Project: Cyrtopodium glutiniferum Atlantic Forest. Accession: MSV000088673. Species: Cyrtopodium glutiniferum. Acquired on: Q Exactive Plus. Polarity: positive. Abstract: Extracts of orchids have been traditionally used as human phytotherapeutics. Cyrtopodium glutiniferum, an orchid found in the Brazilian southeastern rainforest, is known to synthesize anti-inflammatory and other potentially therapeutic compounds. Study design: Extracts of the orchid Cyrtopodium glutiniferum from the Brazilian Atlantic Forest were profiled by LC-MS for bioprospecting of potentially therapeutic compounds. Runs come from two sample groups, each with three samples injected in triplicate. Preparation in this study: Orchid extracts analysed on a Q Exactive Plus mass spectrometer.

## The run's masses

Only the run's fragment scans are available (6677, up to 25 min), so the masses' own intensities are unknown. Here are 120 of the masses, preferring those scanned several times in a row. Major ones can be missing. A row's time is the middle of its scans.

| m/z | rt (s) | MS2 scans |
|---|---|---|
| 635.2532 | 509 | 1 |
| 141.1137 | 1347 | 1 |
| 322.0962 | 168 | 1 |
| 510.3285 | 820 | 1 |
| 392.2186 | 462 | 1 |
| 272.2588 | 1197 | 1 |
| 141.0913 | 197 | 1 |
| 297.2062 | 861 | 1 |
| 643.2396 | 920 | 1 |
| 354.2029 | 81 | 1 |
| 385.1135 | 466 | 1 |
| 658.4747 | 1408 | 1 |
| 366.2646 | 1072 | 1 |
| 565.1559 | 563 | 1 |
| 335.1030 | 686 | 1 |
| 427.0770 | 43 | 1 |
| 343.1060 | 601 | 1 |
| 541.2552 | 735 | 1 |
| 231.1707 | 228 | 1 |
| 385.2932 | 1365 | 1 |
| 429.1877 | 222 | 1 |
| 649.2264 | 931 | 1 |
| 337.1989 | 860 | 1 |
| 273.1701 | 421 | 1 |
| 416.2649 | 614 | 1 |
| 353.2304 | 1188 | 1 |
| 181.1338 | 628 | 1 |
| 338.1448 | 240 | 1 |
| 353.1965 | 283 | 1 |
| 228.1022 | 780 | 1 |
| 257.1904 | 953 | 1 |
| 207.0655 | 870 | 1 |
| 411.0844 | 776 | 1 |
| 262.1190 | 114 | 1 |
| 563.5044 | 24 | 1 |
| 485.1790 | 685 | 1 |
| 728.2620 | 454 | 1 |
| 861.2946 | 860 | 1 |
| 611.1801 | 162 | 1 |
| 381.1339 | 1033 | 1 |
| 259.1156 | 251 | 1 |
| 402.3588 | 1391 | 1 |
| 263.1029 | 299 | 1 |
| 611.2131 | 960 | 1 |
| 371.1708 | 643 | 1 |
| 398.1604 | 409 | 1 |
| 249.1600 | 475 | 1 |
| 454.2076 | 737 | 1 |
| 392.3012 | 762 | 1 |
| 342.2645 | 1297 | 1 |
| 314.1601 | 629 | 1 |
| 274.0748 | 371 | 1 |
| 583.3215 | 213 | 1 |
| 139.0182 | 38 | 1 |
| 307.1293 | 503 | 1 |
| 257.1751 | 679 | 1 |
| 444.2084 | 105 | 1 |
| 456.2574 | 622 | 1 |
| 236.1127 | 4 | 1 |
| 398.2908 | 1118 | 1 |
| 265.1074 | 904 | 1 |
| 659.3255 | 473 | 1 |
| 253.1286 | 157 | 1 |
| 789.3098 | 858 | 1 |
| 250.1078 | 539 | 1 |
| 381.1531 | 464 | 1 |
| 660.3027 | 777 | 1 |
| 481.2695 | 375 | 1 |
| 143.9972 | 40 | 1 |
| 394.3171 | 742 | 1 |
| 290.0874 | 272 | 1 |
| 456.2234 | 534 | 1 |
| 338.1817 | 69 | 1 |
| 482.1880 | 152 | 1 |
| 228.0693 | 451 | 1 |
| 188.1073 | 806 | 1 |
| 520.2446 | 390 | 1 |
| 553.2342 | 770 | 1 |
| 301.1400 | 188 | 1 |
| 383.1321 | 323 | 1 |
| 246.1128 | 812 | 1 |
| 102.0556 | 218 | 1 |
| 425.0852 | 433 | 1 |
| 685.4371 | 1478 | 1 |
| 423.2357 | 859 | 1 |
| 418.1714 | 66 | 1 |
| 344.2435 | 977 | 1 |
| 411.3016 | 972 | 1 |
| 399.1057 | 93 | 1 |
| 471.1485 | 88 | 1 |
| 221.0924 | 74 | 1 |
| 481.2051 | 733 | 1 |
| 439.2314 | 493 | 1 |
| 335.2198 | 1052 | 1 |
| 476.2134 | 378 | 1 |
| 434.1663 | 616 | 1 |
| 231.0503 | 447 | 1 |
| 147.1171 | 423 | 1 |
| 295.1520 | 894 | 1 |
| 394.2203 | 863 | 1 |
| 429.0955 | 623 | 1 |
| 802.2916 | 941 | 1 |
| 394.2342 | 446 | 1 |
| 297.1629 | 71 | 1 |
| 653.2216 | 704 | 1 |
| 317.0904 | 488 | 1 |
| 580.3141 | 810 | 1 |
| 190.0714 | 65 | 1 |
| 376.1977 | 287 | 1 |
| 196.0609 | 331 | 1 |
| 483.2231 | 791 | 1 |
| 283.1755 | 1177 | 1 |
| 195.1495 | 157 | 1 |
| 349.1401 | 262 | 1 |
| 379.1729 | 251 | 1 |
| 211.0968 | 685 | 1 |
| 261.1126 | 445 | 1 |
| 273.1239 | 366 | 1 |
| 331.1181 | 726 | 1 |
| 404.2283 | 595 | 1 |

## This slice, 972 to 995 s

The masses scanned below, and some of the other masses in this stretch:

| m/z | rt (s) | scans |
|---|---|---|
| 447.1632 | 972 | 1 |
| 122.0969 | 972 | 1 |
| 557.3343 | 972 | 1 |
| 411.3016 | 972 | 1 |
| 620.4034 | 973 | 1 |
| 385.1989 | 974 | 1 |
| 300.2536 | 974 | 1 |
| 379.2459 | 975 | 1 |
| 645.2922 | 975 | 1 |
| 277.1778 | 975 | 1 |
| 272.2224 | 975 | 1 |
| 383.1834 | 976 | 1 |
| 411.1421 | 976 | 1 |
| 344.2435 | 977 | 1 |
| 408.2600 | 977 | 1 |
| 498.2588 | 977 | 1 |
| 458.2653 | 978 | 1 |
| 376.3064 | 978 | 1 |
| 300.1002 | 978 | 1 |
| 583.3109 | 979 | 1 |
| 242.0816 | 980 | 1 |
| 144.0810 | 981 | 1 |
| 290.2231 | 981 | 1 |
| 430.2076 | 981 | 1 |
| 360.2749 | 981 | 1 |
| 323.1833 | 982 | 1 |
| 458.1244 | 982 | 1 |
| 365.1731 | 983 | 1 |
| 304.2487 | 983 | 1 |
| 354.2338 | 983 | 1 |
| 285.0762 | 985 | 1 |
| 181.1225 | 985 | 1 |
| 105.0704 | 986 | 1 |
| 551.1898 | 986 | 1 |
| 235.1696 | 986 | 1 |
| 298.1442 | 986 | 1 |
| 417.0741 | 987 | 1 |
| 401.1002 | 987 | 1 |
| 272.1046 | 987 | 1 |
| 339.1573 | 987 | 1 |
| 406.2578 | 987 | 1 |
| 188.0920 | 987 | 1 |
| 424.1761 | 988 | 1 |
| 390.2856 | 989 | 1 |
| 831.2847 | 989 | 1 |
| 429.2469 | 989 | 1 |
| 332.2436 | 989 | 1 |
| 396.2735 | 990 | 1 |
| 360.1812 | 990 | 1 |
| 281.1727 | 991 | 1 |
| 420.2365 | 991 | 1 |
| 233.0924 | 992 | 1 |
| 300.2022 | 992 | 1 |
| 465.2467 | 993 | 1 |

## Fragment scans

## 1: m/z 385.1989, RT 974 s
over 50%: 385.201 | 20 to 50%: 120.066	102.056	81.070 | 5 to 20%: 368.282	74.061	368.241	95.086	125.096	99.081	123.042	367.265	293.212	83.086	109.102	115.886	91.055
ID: Best ion formula, uncertain: C21H30NaO5+. This spectrum alone may not be enough to confirm it.

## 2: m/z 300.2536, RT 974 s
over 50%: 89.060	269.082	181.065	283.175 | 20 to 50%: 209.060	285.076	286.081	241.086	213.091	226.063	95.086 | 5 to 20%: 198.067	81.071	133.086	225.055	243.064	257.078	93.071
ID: Best ion formula, uncertain: C17H34NO3+. This spectrum alone may not be enough to confirm it. Much of the strong signal is not assigned to this ion.

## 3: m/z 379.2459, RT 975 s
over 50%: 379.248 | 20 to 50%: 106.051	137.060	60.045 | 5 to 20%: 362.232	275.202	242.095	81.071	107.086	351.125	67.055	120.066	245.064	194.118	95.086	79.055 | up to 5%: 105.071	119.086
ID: Fragments with one fitting formula: 120.066 C4H10NO3+, 119.086 C9H11+, 107.086 C8H11+, 106.051 C3H8NO3+, 105.071 C8H9+, 95.086 C7H11+, 81.071 C6H9+, 79.055 C6H7+.

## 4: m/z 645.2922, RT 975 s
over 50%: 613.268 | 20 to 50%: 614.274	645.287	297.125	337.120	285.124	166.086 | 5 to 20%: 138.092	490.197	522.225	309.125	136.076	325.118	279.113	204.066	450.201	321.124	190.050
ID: C35H41N4O8+; most likely C35H40N4O8 as [M+H]+. No structure assigned. Confidence 0.98. Likely class: Tetrapyrroles and derivatives.
Fragment ions:
m/z 136.076 C8H10NO+
m/z 138.092 C8H12NO+
m/z 166.086 C7H10N4O+•
m/z 190.050 C10H8NO3+
m/z 204.066 C11H10NO3+
m/z 297.125 C17H17N2O3+
m/z 309.125 C18H17N2O3+
m/z 325.118 C15H19NO7+•
m/z 337.120 C19H17N2O4+
m/z 522.225 C28H32N3O7+ (loss of C7H9NO)
m/z 613.268 C34H37N4O7+ (loss of CH4O)

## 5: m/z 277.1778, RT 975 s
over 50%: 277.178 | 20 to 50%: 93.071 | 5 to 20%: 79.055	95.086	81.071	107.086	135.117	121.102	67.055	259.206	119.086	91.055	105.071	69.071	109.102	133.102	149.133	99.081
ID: Best ion formula, uncertain: C15H26NaO3+. This scan alone may not settle the call. Confidence 0.71.
Fragment ions:
m/z 67.055 C5H7+
m/z 69.071 C5H9+
m/z 79.055 C6H7+ (loss of C9H19NaO3)
m/z 81.071 C6H9+ (loss of C9H17NaO3)
m/z 91.055 C7H7+
m/z 93.071 C7H9+ (loss of C8H17NaO3)
m/z 95.086 C7H11+ (loss of C8H15NaO3)
m/z 99.081 C6H11O+ (loss of C9H15NaO2)
m/z 105.071 C8H9+
m/z 107.086 C8H11+ (loss of C7H15NaO3)
m/z 109.102 C8H13+ (loss of C7H13NaO3)
m/z 119.086 C9H11+
m/z 121.102 C9H13+ (loss of C6H13NaO3)
m/z 133.102 C10H13+
m/z 135.117 C10H15+ (loss of C5H11NaO3)
m/z 149.133 C11H17+ (loss of C4H9NaO3)
m/z 277.178 C15H26NaO3+ precursor

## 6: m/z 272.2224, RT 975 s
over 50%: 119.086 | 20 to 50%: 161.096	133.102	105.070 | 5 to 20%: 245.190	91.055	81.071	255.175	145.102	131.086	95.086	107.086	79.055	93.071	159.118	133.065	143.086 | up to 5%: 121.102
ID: C15H30NO3+; most likely C15H26O3 as [M+NH4]+. No structure assigned. Confidence 0.79.
Fragment ions:
m/z 79.055 C6H7+
m/z 81.071 C6H9+ (loss of C9H21NO3)
m/z 91.055 C7H7+
m/z 93.071 C7H9+
m/z 95.086 C7H11+ (loss of C8H19NO3)
m/z 105.070 C8H9+
m/z 107.086 C8H11+
m/z 119.086 C9H11+
m/z 121.102 C9H13+
m/z 131.086 C10H11+
m/z 133.065 C9H9O+
m/z 133.102 C10H13+
m/z 143.086 C11H11+
m/z 145.102 C11H13+
m/z 159.118 C12H15+

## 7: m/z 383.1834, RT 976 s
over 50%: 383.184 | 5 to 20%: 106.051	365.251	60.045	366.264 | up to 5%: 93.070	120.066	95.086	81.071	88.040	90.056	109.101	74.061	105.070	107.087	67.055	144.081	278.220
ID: Fragments with one fitting formula: 144.081 C10H10N+, 120.066 C4H10NO3+, 109.101 C8H13+, 107.087 C8H11+, 106.051 C3H8NO3+, 95.086 C7H11+, 93.070 C7H9+, 90.056 C3H8NO2+, 88.040 C3H6NO2+, 81.071 C6H9+, 74.061 C3H8NO+, 67.055 C5H7+, 60.045 C2H6NO+.

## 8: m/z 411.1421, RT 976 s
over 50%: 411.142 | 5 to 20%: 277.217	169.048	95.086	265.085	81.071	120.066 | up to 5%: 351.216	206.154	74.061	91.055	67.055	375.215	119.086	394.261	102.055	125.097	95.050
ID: C21H24NaO7+; most likely C21H24O7 as [M+Na]+. No structure assigned. Confidence 0.94.
Fragment ions:
m/z 67.055 C5H7+
m/z 81.071 C6H9+
m/z 91.055 C7H7+
m/z 95.050 C6H7O+
m/z 95.086 C7H11+
m/z 119.086 C9H11+
m/z 125.097 C8H13O+
m/z 169.048 C6H10NaO4+
m/z 265.085 C15H14NaO3+ (loss of C6H10O4)
m/z 411.142 C21H24NaO7+ precursor

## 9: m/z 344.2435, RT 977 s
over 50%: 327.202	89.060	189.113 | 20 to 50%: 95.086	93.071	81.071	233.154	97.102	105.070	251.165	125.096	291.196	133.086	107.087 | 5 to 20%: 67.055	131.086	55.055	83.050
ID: C18H34NO5+; most likely C18H30O5 as [M+NH4]+. No structure assigned. Confidence 0.96.
Fragment ions:
m/z 55.055 C4H7+
m/z 67.055 C5H7+
m/z 81.071 C6H9+
m/z 83.050 C5H7O+
m/z 93.071 C7H9+
m/z 95.086 C7H11+
m/z 97.102 C7H13+
m/z 105.070 C8H9+
m/z 107.087 C8H11+
m/z 125.096 C8H13O+
m/z 131.086 C10H11+
m/z 189.113 C9H17O4+ (loss of C9H17NO)
m/z 251.165 C15H23O3+

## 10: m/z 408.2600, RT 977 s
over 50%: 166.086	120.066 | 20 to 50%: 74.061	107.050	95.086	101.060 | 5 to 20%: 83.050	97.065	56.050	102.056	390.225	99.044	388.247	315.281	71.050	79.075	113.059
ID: Fragments with one fitting formula: 120.066 C4H10NO3+, 107.050 C7H7O+, 102.056 C4H8NO2+, 101.060 C5H9O2+, 99.044 C5H7O2+, 97.065 C6H9O+, 95.086 C7H11+, 83.050 C5H7O+, 74.061 C3H8NO+, 71.050 C4H7O+, 56.050 C3H6N+.

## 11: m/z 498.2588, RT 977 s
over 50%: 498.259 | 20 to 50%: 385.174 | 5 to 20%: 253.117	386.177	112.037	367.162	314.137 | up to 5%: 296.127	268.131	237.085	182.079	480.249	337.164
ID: C25H37N3NaO6+; most likely C25H37N3O6 as [M+Na]+. No structure assigned. Confidence 0.84.
Fragment ions:
m/z 112.037 C3H7NNaO2+
m/z 182.079 C7H13NNaO3+
m/z 237.085 C9H14N2NaO4+
m/z 253.117 C10H18N2NaO4+
m/z 296.127 C16H19NNaO3+
m/z 385.174 C19H26N2NaO5+ (loss of C6H11NO)
m/z 498.259 C25H37N3NaO6+ precursor

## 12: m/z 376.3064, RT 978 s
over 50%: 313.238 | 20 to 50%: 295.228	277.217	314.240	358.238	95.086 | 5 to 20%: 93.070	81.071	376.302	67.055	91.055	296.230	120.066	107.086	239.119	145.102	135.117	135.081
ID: Best ion formula, uncertain: C20H42NO5+. This spectrum alone may not be enough to confirm it.

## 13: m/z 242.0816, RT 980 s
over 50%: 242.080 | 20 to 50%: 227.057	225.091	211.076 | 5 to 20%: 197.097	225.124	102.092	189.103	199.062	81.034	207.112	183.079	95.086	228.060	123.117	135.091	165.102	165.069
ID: Fragments with one fitting formula: 102.092 C5H12NO+, 81.034 C5H5O+.

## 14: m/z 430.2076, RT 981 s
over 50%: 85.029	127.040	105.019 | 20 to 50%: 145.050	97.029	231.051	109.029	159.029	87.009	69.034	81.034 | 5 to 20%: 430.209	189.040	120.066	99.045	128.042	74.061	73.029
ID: C20H32NO9+; most likely C20H28O9 as [M+NH4]+. No structure assigned. Confidence 0.99.
Fragment ions:
m/z 69.034 C4H5O+
m/z 73.029 C3H5O2+
m/z 81.034 C5H5O+
m/z 85.029 C4H5O2+
m/z 87.009 C3H3O3+
m/z 97.029 C5H5O2+
m/z 99.045 C5H7O2+
m/z 105.019 C3H5O4+
m/z 109.029 C6H5O2+
m/z 127.040 C6H7O3+
m/z 145.050 C6H9O4+
m/z 159.029 C6H7O5+
m/z 189.040 C7H9O6+
m/z 231.051 C9H11O7+ (loss of C11H21NO2)
m/z 430.209 C20H32NO9+ precursor

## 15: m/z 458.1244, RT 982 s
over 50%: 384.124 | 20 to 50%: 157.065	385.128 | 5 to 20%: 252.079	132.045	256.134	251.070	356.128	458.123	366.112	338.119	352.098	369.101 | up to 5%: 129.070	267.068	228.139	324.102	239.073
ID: Best ion formula, uncertain: C26H20NO7+. Confidence 0.51.
Fragment ions:
m/z 132.045 C8H6NO+
m/z 157.065 C11H9O+
m/z 252.079 C16H12O3+•
m/z 338.119 C23H16NO2+ (loss of C3H4O5)
m/z 352.098 C23H14NO3+ (loss of C3H6O4)
m/z 384.124 C24H18NO4+ (loss of C2H2O3)
m/z 458.123 C26H20NO7+ precursor

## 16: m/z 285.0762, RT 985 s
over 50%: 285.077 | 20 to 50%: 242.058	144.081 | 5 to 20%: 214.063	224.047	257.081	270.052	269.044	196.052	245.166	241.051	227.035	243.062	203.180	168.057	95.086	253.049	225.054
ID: C16H13O5+; most likely C16H12O5 as [M+H]+. No structure assigned. Confidence 0.95.
Fragment ions:
m/z 168.057 C12H8O+•
m/z 196.052 C13H8O2+•
m/z 214.063 C13H10O3+•
m/z 224.047 C14H8O3+•
m/z 227.035 C13H7O4+ (loss of C3H6O)
m/z 241.051 C14H9O4+ (loss of C2H4O)
m/z 242.058 C14H10O4+•
m/z 257.081 C15H13O4+ (loss of CO)
m/z 285.077 C16H13O5+ precursor

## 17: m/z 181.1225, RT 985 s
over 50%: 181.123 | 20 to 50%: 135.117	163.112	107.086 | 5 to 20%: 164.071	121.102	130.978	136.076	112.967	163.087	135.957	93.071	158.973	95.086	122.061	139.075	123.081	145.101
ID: Composition C11H17O2+; not identified further.

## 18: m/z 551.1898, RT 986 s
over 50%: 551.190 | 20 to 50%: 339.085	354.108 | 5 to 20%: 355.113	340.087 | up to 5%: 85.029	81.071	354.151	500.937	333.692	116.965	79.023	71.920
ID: C28H32NaO10+; most likely C28H32O10 as [M+Na]+. No structure assigned. Confidence 0.99.
Fragment ions:
m/z 339.085 C17H16NaO6+
m/z 354.108 C18H19NaO6+•
m/z 551.190 C28H32NaO10+ precursor
Chance of each structure for C28H32O10 [M+Na]+:
14% COc1cc(C(O)C(CO)Oc2c(OC)cc(C=Cc3cc(OC)c(O)c(OC)c3)cc2OC)ccc1O (in silico)
9% COc1ccc2c(c1)C(CO)C(c1cc(OC)c(OC(CO)C(O)c3ccc(O)c(OC)c3)c(OC)c1)O2
77% something else

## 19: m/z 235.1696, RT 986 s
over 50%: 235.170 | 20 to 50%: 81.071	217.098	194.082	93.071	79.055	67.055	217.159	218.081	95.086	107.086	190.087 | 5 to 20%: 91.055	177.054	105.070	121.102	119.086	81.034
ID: Composition C15H23O2+; not identified further. Confidence 1.00.
Fragment ions:
m/z 67.055 C5H7+ (loss of C10H16O2)
m/z 79.055 C6H7+ (loss of C9H16O2)
m/z 81.034 C5H5O+ (loss of C10H18O)
m/z 81.071 C6H9+ (loss of C9H14O2)
m/z 91.055 C7H7+ (loss of C8H16O2)
m/z 93.071 C7H9+ (loss of C8H14O2)
m/z 95.086 C7H11+ (loss of C8H12O2)
m/z 105.070 C8H9+ (loss of C7H14O2)
m/z 107.086 C8H11+ (loss of C7H12O2)
m/z 119.086 C9H11+ (loss of C6H12O2)
m/z 121.102 C9H13+ (loss of C6H10O2)
m/z 217.159 C15H21O+ (loss of H2O)
m/z 235.170 C15H23O2+ precursor

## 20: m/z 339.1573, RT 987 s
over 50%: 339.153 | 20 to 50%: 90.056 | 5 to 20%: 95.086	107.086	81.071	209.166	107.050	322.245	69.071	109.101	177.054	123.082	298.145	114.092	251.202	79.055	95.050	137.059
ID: Fragments with one fitting formula: 123.082 C8H11O+, 114.092 C6H12NO+, 109.101 C8H13+, 107.086 C8H11+, 107.050 C7H7O+, 95.086 C7H11+, 95.050 C6H7O+, 90.056 C3H8NO2+, 81.071 C6H9+, 69.071 C5H9+.

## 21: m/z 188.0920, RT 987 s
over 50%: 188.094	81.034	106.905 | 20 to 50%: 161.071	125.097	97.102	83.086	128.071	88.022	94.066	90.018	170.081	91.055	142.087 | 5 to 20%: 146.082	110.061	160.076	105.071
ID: Neutral losses: H2O to 170.081, C2H2O to 146.082, CH2O2 to 142.087, C2H4O2 to 128.071. Fragments with one fitting formula: 146.082 C6H12NO3+, 142.087 C7H12NO2+, 128.071 C6H10NO2+, 125.097 C8H13O+, 110.061 C6H8NO+, 94.066 C6H8N+, 83.086 C6H11+, 81.034 C5H5O+.

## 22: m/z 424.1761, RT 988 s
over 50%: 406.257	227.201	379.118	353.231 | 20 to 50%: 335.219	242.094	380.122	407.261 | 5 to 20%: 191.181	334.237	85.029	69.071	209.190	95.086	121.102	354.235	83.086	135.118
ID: Neutral losses: C2H7N to 379.118. Fragments with one fitting formula: 135.118 C10H15+, 121.102 C9H13+, 95.086 C7H11+, 85.029 C4H5O2+, 83.086 C6H11+, 69.071 C5H9+.

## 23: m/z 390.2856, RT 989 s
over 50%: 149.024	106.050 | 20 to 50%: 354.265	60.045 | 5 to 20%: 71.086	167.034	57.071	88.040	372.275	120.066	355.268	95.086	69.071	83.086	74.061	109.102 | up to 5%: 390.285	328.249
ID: C20H40NO6+; most likely C20H39NO6 as [M+H]+. No structure assigned. Confidence 0.95.
Fragment ions:
m/z 57.071 C4H9+
m/z 60.045 C2H6NO+
m/z 69.071 C5H9+
m/z 71.086 C5H11+
m/z 74.061 C3H8NO+
m/z 83.086 C6H11+
m/z 88.040 C3H6NO2+
m/z 95.086 C7H11+
m/z 106.050 C3H8NO3+
m/z 109.102 C8H13+
m/z 120.066 C4H10NO3+
m/z 149.024 C8H5O3+
m/z 167.034 C8H7O4+
m/z 328.249 C18H34NO4+ (loss of C2H6O2)
m/z 354.265 C20H36NO4+ (loss of 2 H2O)
m/z 390.285 C20H40NO6+ precursor

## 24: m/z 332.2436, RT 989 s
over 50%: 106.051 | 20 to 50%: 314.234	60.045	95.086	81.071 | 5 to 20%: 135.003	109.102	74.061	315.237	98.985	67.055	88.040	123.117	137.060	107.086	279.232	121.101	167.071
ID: C17H34NO5+; most likely C17H33NO5 as [M+H]+. No structure assigned. Confidence 0.98.
Fragment ions:
m/z 60.045 C2H6NO+
m/z 67.055 C5H7+
m/z 74.061 C3H8NO+
m/z 81.071 C6H9+
m/z 88.040 C3H6NO2+
m/z 95.086 C7H11+
m/z 106.051 C3H8NO3+
m/z 107.086 C8H11+
m/z 109.102 C8H13+
m/z 121.101 C9H13+
m/z 123.117 C9H15+
m/z 137.060 C8H9O2+
m/z 167.071 C9H11O3+
m/z 314.234 C17H32NO4+ (loss of H2O)

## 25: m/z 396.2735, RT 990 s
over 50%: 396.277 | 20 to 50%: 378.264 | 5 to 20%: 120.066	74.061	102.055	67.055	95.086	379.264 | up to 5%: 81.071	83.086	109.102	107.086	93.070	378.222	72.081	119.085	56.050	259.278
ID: C22H38NO5+; most likely C22H37NO5 as [M+H]+. No structure assigned. Confidence 0.90. Likely class: Carboxylic acids and derivatives.
Fragment ions:
m/z 56.050 C3H6N+
m/z 67.055 C5H7+
m/z 72.081 C4H10N+
m/z 74.061 C3H8NO+
m/z 81.071 C6H9+
m/z 83.086 C6H11+
m/z 93.070 C7H9+
m/z 95.086 C7H11+
m/z 102.055 C4H8NO2+
m/z 107.086 C8H11+
m/z 109.102 C8H13+
m/z 120.066 C4H10NO3+
m/z 396.277 C22H38NO5+ precursor

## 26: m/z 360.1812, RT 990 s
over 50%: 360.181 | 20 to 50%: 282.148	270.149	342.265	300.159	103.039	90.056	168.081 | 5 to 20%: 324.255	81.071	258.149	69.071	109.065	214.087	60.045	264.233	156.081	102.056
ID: Best ion formula, uncertain: C20H26NO5+. Confidence 0.65.
Fragment ions:
m/z 60.045 C2H6NO+
m/z 69.071 C5H9+
m/z 81.071 C6H9+
m/z 90.056 C3H8NO2+
m/z 102.056 C4H8NO2+
m/z 103.039 C4H7O3+
m/z 109.065 C7H9O+
m/z 156.081 C11H10N+
m/z 168.081 C12H10N+ (loss of C8H16O5)
m/z 214.087 C13H12NO2+ (loss of C7H14O3)
m/z 270.149 C17H20NO2+ (loss of C3H6O3)
m/z 282.148 C15H22O5+•
m/z 360.181 C20H26NO5+ precursor

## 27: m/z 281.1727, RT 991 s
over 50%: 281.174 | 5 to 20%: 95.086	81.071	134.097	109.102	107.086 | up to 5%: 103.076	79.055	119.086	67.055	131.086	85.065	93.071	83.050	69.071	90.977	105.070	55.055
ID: Best ion formula, uncertain: C14H26NaO4+. This spectrum alone may not be enough to confirm it. Confidence 0.71.
Fragment ions:
m/z 55.055 C4H7+
m/z 67.055 C5H7+
m/z 69.071 C5H9+
m/z 79.055 C6H7+
m/z 81.071 C6H9+
m/z 83.050 C5H7O+ (loss of C9H19NaO3)
m/z 85.065 C5H9O+ (loss of C9H17NaO3)
m/z 93.071 C7H9+
m/z 95.086 C7H11+ (loss of C7H15NaO4)
m/z 103.076 C5H11O2+ (loss of C9H15NaO2)
m/z 105.070 C8H9+
m/z 107.086 C8H11+
m/z 109.102 C8H13+ (loss of C6H13NaO4)
m/z 119.086 C9H11+
m/z 131.086 C10H11+
m/z 281.174 C14H26NaO4+ precursor

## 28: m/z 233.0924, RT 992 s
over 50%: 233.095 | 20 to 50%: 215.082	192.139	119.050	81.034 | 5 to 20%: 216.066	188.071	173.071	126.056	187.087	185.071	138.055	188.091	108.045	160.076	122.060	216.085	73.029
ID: Neutral losses: NH3 to 216.066, H2O to 215.082, CH3NO to 188.071, C2H4O2 to 173.071. Fragments with one fitting formula: 138.055 C7H8NO2+, 126.056 C6H8NO2+, 122.060 C7H8NO+, 108.045 C6H6NO+, 81.034 C5H5O+, 73.029 C3H5O2+.

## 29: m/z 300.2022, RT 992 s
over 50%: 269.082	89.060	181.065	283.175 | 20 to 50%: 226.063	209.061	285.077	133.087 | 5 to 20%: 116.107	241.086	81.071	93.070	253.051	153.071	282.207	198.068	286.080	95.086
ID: Best ion formula, uncertain: C12H30NO7+. This scan alone may not settle the call. Much of the strong signal is not assigned to this ion.

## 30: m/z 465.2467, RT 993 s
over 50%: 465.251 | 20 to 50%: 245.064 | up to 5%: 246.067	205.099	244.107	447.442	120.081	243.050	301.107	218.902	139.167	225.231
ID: Fragments with one fitting formula: 120.081 C8H10N+.

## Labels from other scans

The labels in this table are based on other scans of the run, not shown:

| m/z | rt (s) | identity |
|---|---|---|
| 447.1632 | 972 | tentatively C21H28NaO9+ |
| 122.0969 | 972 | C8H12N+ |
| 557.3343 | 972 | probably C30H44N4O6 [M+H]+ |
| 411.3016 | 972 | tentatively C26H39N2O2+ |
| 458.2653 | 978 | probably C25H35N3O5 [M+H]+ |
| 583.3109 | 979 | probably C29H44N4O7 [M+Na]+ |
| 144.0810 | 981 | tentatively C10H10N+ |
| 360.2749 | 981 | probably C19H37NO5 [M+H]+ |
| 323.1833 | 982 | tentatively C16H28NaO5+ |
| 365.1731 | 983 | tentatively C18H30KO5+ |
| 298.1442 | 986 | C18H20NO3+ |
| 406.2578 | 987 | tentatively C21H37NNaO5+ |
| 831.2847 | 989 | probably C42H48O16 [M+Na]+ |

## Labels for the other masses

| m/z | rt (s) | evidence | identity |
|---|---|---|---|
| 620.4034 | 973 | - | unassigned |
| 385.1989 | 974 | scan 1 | tentatively C21H30NaO5+ |
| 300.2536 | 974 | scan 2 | tentatively C17H34NO3+ (the spectrum may be mixed) |
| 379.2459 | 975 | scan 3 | unassigned |
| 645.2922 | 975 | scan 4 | probably C35H40N4O8 [M+H]+ |
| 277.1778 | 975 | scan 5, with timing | probably [M+Na]+ of the molecule that gives 272.2224 (C15H26O3) |
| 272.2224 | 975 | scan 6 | probably C15H26O3 [M+NH4]+ |
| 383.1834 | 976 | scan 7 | unassigned |
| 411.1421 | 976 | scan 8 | probably C21H24O7 [M+Na]+ |
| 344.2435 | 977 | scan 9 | probably C18H30O5 [M+NH4]+ |
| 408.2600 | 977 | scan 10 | unassigned |
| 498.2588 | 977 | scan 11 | probably C25H37N3O6 [M+Na]+ |
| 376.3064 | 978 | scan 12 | tentatively C20H42NO5+ |
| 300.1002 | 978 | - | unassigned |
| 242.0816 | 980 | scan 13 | unassigned |
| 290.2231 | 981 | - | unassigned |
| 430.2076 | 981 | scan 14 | probably C20H28O9 [M+NH4]+ |
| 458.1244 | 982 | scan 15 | tentatively C26H20NO7+ |
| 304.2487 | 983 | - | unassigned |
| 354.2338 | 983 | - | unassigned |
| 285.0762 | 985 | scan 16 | probably C16H12O5 [M+H]+ |
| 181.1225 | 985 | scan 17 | probably C11H17O2+ |
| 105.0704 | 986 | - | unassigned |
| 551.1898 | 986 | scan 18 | probably C28H32O10 [M+Na]+ |
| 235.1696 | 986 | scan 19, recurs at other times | C15H23O2+ (perhaps background, or a peak's tail) |
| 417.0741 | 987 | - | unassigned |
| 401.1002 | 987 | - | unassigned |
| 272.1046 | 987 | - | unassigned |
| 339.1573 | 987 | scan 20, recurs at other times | unassigned (perhaps background, or a peak's tail) |
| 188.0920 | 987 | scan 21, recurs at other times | unassigned (perhaps background, or a peak's tail) |
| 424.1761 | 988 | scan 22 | unassigned |
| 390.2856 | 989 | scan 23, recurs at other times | probably C20H39NO6 [M+H]+ (perhaps background, or a peak's tail) |
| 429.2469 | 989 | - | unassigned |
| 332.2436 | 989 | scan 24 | probably C17H33NO5 [M+H]+ |
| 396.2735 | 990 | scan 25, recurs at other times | probably C22H37NO5 [M+H]+ (perhaps background, or a peak's tail) |
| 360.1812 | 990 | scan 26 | tentatively C20H26NO5+ |
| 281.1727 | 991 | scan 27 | tentatively C14H26NaO4+ |
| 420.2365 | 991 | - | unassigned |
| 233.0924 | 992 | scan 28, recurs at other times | unassigned (perhaps background, or a peak's tail) |
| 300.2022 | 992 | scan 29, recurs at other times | tentatively C12H30NO7+ (the spectrum may be mixed) (perhaps background, or a peak's tail) |
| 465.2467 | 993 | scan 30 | unassigned |

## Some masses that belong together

- At 975 s, 2 masses probably come from one molecule, C15H26O3: 272.2224 [M+NH4]+ and 277.1778 [M+Na]+.